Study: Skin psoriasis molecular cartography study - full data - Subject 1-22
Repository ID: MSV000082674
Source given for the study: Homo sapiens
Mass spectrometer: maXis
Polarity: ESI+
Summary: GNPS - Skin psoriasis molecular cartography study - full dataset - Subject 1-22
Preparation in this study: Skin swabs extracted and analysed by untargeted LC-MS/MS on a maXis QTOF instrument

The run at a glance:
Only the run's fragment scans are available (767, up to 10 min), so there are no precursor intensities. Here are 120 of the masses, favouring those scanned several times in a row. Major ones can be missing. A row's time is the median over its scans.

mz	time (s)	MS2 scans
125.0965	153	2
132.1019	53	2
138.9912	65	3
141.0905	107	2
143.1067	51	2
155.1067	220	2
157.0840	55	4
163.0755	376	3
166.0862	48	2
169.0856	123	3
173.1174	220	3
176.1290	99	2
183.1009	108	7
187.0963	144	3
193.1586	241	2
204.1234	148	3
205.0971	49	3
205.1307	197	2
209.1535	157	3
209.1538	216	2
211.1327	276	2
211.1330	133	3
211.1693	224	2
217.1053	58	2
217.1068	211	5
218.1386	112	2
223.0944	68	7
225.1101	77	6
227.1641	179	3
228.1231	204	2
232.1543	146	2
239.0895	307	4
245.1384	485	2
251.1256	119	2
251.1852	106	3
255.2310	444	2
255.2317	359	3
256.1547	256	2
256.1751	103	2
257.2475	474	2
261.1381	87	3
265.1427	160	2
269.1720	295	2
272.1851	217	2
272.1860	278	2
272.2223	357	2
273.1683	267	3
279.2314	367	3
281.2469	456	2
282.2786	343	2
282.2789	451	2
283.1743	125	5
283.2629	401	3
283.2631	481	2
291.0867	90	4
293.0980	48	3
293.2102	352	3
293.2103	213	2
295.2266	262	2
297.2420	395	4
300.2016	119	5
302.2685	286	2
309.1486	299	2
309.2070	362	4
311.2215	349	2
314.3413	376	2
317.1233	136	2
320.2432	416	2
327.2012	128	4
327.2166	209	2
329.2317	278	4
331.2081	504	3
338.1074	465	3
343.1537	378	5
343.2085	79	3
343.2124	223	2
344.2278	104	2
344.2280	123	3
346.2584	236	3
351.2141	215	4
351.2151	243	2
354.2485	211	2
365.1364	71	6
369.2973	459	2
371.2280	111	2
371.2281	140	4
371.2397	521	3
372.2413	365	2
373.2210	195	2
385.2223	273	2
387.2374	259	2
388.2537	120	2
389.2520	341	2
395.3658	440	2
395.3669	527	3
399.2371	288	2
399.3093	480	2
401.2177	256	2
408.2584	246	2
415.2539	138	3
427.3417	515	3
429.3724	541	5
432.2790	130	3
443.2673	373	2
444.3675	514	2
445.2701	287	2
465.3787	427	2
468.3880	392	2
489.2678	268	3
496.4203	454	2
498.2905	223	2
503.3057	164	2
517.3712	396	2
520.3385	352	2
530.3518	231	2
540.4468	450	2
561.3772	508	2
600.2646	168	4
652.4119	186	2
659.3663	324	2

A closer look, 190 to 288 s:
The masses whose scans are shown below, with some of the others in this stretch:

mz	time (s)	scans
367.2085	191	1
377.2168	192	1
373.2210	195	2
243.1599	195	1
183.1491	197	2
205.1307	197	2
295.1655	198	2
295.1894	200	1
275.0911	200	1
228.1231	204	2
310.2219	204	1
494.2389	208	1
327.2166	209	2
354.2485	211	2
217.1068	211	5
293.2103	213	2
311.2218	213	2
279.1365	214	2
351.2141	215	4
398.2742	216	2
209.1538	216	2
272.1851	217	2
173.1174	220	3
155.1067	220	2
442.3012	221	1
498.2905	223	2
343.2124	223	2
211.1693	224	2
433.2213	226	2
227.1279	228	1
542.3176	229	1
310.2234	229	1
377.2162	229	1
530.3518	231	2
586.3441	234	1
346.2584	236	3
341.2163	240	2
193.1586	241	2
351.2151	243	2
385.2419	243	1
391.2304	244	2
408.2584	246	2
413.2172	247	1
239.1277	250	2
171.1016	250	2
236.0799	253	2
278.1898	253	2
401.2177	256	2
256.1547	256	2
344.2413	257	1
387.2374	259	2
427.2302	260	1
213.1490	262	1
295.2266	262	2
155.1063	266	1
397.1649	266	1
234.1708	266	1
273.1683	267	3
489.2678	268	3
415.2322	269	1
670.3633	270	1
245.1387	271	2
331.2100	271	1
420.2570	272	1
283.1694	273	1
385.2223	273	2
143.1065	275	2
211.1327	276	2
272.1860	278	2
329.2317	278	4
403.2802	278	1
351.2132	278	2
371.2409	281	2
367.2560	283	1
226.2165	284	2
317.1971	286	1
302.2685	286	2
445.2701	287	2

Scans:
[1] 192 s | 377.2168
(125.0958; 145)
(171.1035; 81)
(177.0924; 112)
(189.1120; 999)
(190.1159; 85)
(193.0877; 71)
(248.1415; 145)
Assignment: [2M+H]+ of C9H16O4, probably Azelaic acid, O=C(O)CCCCCCCC(=O)O. (p = 0.79). Class: Fatty Acyls. This ion alone may not settle the call.
Peak assignments: 248.1415 = C15H20O3+• | 189.1120 = C9H17O4+ (loss of C9H16O4) | 125.0958 = C8H13O+

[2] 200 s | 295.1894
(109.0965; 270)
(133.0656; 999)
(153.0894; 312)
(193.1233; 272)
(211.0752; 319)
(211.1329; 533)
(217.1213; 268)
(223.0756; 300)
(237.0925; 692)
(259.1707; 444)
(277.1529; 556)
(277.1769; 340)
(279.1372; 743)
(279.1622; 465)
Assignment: Best ion formula, uncertain: C17H27O4+. Some main peaks are unassigned, so the spectrum may be mixed.

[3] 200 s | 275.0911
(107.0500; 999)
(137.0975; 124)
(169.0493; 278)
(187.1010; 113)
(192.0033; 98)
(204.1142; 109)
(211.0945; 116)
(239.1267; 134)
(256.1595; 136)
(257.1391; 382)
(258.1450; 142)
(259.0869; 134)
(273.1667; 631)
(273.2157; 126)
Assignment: [M+H]+ of C15H14O5; best candidate, uncertain: phloretin, O=C(CCc1ccc(O)cc1)c1c(O)cc(O)cc1O.

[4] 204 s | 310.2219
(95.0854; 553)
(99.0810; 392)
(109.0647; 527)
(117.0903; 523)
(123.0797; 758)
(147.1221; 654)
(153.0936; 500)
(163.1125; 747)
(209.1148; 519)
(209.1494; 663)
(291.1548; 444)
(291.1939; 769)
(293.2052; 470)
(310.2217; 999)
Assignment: The ion is C14H32NO6+. A better scan would help confirm this.

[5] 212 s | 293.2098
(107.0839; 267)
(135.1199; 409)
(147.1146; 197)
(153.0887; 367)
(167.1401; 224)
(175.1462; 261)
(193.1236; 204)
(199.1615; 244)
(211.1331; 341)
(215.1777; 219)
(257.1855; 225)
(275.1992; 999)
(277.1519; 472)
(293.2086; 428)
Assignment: The ion is C18H29O3+. A better scan would help confirm this.

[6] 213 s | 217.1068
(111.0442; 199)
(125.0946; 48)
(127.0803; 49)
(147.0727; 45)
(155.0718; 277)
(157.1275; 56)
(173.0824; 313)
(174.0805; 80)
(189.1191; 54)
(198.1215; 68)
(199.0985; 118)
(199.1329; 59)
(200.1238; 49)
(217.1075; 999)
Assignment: Best ion formula, uncertain: C10H17O5+. This ion alone may not settle the call.

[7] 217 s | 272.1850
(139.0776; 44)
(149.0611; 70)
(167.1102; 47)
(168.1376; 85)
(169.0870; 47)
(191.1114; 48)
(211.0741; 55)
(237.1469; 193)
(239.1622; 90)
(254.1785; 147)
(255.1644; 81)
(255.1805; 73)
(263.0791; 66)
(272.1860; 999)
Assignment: Best ion formula, uncertain: C14H26NO4+.

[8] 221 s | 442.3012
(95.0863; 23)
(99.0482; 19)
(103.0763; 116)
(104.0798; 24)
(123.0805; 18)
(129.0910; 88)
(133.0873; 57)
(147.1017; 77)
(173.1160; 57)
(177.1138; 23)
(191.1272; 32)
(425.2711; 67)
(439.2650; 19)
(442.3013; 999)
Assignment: The ion is C20H44NO9+. A better scan would help confirm this.

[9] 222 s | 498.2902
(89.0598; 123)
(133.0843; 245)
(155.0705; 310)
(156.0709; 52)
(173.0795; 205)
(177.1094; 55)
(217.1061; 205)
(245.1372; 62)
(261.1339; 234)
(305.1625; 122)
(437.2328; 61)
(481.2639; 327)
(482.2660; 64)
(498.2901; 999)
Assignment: The ion is C22H44NO11+. A better scan would help confirm this.

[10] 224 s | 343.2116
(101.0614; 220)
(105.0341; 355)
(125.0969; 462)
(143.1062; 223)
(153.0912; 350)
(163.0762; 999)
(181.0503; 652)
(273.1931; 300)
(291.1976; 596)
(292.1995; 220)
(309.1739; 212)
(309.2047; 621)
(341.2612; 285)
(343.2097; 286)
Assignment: Best ion formula, uncertain: C18H31O6+. A better scan would help confirm this.

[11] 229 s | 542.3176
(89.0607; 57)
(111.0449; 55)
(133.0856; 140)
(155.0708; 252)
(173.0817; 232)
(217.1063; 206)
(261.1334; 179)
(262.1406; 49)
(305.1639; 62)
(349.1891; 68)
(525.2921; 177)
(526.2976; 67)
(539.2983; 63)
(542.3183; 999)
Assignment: Ion C24H48NO12+, likely [M+NH4]+ of C24H44O12; structure open. (p = 0.89).
Peak assignments: 542.3183 = precursor | 525.2921 = C24H45O12+ (loss of NH3) | 261.1334 = C12H21O6+ | 173.0817 = C8H13O4+ | 155.0708 = C8H11O3+ | 133.0856 = C6H13O3+ | 111.0449 = C6H7O2+ | 89.0607 = C4H9O2+

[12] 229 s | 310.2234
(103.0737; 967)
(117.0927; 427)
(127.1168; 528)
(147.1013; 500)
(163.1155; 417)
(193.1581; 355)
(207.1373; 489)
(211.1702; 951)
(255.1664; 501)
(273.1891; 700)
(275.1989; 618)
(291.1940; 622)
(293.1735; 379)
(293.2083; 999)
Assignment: Unknown.

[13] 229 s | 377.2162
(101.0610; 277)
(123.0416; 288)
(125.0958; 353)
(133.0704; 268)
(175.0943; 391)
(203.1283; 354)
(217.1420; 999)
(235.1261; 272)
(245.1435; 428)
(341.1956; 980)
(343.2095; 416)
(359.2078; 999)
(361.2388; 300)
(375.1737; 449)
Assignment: Best ion formula, uncertain: C18H33O8+.

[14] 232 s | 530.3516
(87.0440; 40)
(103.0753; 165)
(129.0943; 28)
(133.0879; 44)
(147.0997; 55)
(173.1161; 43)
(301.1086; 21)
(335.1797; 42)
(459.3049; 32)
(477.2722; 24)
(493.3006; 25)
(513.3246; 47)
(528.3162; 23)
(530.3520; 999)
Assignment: Small ions: 103.0753 C5H11O2+, 87.0440 C4H7O2+.

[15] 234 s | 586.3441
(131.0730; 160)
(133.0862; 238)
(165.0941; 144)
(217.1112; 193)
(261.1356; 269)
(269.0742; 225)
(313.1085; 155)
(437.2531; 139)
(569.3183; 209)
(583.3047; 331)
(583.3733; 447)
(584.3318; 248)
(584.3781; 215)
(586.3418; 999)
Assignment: Best ion formula, uncertain: C26H52NO13+. A better scan would help confirm this.

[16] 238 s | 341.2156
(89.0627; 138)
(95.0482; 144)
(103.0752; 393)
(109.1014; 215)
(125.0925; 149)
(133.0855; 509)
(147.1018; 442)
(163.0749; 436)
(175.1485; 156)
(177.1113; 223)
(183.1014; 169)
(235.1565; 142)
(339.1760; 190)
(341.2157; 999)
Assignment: Best ion formula, uncertain: C15H33O8+. A better scan would help confirm this.

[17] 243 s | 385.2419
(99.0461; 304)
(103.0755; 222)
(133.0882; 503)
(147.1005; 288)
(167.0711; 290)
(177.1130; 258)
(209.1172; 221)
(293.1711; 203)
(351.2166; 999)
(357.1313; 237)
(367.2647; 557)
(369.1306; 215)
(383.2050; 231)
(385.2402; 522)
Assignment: Small ions: 167.0711 C9H11O3+, 103.0755 C5H11O2+.

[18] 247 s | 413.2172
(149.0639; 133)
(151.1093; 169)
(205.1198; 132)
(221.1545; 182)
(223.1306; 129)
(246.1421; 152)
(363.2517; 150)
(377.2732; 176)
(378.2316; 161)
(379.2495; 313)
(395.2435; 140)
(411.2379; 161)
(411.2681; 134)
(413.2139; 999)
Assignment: Not annotated.

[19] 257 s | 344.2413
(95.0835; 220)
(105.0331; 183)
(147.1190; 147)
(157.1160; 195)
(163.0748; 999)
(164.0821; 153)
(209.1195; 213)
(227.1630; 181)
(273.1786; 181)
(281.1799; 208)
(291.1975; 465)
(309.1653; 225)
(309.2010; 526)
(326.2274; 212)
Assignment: Best ion formula, uncertain: C18H34NO5+. A better scan would help confirm this.

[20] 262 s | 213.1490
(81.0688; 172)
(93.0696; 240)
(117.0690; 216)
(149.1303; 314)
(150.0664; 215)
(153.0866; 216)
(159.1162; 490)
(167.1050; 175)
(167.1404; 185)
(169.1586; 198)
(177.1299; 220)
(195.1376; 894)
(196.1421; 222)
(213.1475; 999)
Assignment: Best ion formula, uncertain: C12H21O3+.

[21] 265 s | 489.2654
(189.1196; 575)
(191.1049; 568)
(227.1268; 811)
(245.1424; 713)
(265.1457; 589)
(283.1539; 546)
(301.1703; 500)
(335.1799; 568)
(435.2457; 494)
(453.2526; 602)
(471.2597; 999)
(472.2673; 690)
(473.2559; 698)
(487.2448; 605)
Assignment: Best ion formula, uncertain: C22H42NaO10+. This ion alone may not settle the call.

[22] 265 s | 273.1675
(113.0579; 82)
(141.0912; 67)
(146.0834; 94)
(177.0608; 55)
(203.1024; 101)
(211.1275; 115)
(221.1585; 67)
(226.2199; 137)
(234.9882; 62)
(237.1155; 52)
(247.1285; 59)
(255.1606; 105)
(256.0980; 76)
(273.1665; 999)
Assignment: No annotation.

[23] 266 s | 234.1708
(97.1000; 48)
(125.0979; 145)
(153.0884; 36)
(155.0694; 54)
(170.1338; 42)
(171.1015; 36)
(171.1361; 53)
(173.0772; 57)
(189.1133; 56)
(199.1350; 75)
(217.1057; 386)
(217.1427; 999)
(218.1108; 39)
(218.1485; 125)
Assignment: The ion is C11H24NO4+. A better scan would help confirm this.

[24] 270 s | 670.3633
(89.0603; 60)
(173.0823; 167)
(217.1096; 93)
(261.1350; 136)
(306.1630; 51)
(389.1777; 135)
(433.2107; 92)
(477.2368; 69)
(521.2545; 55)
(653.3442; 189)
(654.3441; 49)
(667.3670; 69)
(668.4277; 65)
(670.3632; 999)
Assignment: Small ions: 173.0823 C9H9N4+, 89.0603 C4H9O2+. Often a marker: 89.0603 (polyethylene glycol unit); isomers are possible.

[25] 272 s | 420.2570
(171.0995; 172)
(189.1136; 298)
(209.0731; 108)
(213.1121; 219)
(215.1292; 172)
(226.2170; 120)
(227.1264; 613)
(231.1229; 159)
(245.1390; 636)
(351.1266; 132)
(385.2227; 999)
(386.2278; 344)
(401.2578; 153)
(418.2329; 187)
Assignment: No annotation.

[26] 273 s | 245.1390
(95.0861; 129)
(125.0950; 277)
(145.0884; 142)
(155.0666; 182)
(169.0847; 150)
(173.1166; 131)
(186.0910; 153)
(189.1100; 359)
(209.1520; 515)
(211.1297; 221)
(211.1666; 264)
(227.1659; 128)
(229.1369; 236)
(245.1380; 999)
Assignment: Best ion formula, uncertain: C12H21O5+. A better scan would help confirm this. Some main peaks are unassigned, so the spectrum may be mixed.

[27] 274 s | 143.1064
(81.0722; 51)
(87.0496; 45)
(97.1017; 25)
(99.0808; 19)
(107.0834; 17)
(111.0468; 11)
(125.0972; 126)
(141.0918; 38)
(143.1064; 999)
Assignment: Ion C8H15O2+, likely [M+H]+ of C8H14O2; structure open. A better scan would help confirm this. (p = 0.84).
Possible structures for C8H14O2 [M+H]+ (probability): CCCC1CCCC(=O)O1, p=0.34 | Cyclohexylacetic acid, O=C(O)CC1CCCCC1, p=0.16 | gamma-Octanolactone, CCCCC1CCC(=O)O1, p=0.09 | none of these, p=0.41
Peak assignments: 143.1064 = precursor | 125.0972 = C8H13O+ (loss of H2O) | 99.0808 = C6H11O+ (loss of C2H4O) | 97.1017 = C7H13+ (loss of CH2O2)

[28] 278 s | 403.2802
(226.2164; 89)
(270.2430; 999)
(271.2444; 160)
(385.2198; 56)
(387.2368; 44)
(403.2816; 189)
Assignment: Best ion formula, uncertain: C20H39N2O6+. (p = 0.52).
Possible structures for C20H38N2O6 [M+H]+ (probability): CCCCCCCCCCCC(=O)N(CCO)CCN(CC(=O)O)CC(=O)O, p=0.43 | none of these, p=0.57
Peak assignments: 403.2816 = precursor | 270.2430 = C16H32NO2+ (loss of C4H7NO4) | 226.2164 = C14H28NO+ (loss of C6H11NO5)

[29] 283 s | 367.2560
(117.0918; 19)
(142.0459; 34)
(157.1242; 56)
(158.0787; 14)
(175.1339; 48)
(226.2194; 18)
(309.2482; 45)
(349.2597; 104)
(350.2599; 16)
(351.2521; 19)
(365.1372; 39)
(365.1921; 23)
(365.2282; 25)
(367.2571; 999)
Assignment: Best ion formula, uncertain: C18H36N2NaO4+. This ion alone may not settle the call.

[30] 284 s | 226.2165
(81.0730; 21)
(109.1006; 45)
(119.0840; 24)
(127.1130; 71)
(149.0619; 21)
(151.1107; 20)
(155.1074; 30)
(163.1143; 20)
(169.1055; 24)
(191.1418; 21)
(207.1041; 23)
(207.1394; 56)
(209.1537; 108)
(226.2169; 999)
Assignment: Small ions: 109.1006 C8H13+.

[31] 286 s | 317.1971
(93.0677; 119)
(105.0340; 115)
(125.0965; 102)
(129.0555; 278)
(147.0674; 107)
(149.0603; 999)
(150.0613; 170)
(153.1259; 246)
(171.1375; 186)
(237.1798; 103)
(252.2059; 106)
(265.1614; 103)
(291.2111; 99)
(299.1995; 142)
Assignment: Best ion formula, uncertain: C16H29O6+. A better scan would help confirm this. (p = 0.60).
Peak assignments: 171.1375 = C10H19O2+ (loss of C6H10O4) | 149.0603 = C9H9O2+ | 129.0555 = C6H9O3+ (loss of C10H20O3) | 125.0965 = C8H13O+ (loss of C8H16O5) | 105.0340 = C7H5O+

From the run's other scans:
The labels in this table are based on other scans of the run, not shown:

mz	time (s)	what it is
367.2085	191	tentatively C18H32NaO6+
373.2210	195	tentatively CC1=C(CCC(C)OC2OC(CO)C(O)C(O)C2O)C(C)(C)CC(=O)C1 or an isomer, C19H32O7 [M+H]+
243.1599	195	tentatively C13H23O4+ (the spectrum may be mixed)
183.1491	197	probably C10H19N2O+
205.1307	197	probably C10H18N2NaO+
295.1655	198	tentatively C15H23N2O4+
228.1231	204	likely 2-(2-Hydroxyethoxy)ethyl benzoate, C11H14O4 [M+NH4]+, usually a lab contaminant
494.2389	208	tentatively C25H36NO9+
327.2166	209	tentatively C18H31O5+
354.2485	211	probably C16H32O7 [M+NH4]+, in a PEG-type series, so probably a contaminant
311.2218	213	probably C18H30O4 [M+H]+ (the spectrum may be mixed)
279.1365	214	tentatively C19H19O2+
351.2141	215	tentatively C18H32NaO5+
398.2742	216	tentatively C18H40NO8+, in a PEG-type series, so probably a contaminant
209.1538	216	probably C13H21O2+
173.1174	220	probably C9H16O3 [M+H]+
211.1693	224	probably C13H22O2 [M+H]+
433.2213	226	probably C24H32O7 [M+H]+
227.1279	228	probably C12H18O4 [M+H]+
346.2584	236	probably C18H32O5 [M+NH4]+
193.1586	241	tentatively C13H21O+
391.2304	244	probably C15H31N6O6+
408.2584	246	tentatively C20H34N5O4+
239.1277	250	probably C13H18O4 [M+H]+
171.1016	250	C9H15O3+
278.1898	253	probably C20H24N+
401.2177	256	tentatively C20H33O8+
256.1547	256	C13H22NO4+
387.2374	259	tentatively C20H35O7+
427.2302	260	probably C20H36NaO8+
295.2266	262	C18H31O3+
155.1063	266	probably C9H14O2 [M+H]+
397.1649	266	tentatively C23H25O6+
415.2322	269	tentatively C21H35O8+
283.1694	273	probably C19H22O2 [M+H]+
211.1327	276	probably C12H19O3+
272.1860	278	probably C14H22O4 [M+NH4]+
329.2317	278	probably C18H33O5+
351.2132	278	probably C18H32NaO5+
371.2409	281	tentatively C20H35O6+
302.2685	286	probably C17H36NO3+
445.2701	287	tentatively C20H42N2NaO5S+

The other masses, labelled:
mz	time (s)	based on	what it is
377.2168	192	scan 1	likely Azelaic acid, C9H16O4 [2M+H]+
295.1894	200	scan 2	tentatively C17H27O4+ (the spectrum may be mixed)
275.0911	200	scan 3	tentatively phloretin, C15H14O5 [M+H]+
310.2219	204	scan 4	probably C14H32NO6+, in a PEG-type series, so probably a contaminant
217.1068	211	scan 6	tentatively C10H17O5+
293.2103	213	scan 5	probably C18H29O3+
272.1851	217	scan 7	tentatively C14H26NO4+
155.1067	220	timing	probably [M+H-H2O]+ of the molecule that gives 173.1174 (C9H16O3)
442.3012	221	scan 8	probably C20H44NO9+, in a PEG-type series, so probably a contaminant
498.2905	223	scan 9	probably C22H44NO11+
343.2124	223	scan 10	tentatively C18H31O6+
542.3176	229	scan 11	probably C24H44O12 [M+NH4]+
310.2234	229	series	likely a PEG-type polymer or detergent, in a series with steps of C2H4O
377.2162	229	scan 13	tentatively C18H33O8+
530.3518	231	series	likely a PEG-type polymer or detergent, in a series with steps of C2H4O
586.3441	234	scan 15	tentatively C26H52NO13+
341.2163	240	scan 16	tentatively C15H33O8+
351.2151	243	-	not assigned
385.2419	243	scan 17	not assigned
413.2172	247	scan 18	not assigned
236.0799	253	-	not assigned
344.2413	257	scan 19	tentatively C18H34NO5+
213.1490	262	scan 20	tentatively C12H21O3+
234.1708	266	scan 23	probably C11H24NO4+
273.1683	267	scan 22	not assigned
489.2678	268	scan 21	tentatively C22H42NaO10+
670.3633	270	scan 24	not assigned
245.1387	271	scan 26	tentatively C12H21O5+ (the spectrum may be mixed)
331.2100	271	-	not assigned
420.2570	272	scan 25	not assigned
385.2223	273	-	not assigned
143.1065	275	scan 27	probably C8H14O2 [M+H]+
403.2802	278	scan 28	tentatively C20H39N2O6+
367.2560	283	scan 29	tentatively C18H36N2NaO4+
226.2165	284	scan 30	not assigned
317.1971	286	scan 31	tentatively C16H29O6+

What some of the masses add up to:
- At 220 s, 2 masses probably come from one molecule, C9H16O3: 173.1174 [M+H]+ and 155.1067 [M+H-H2O]+.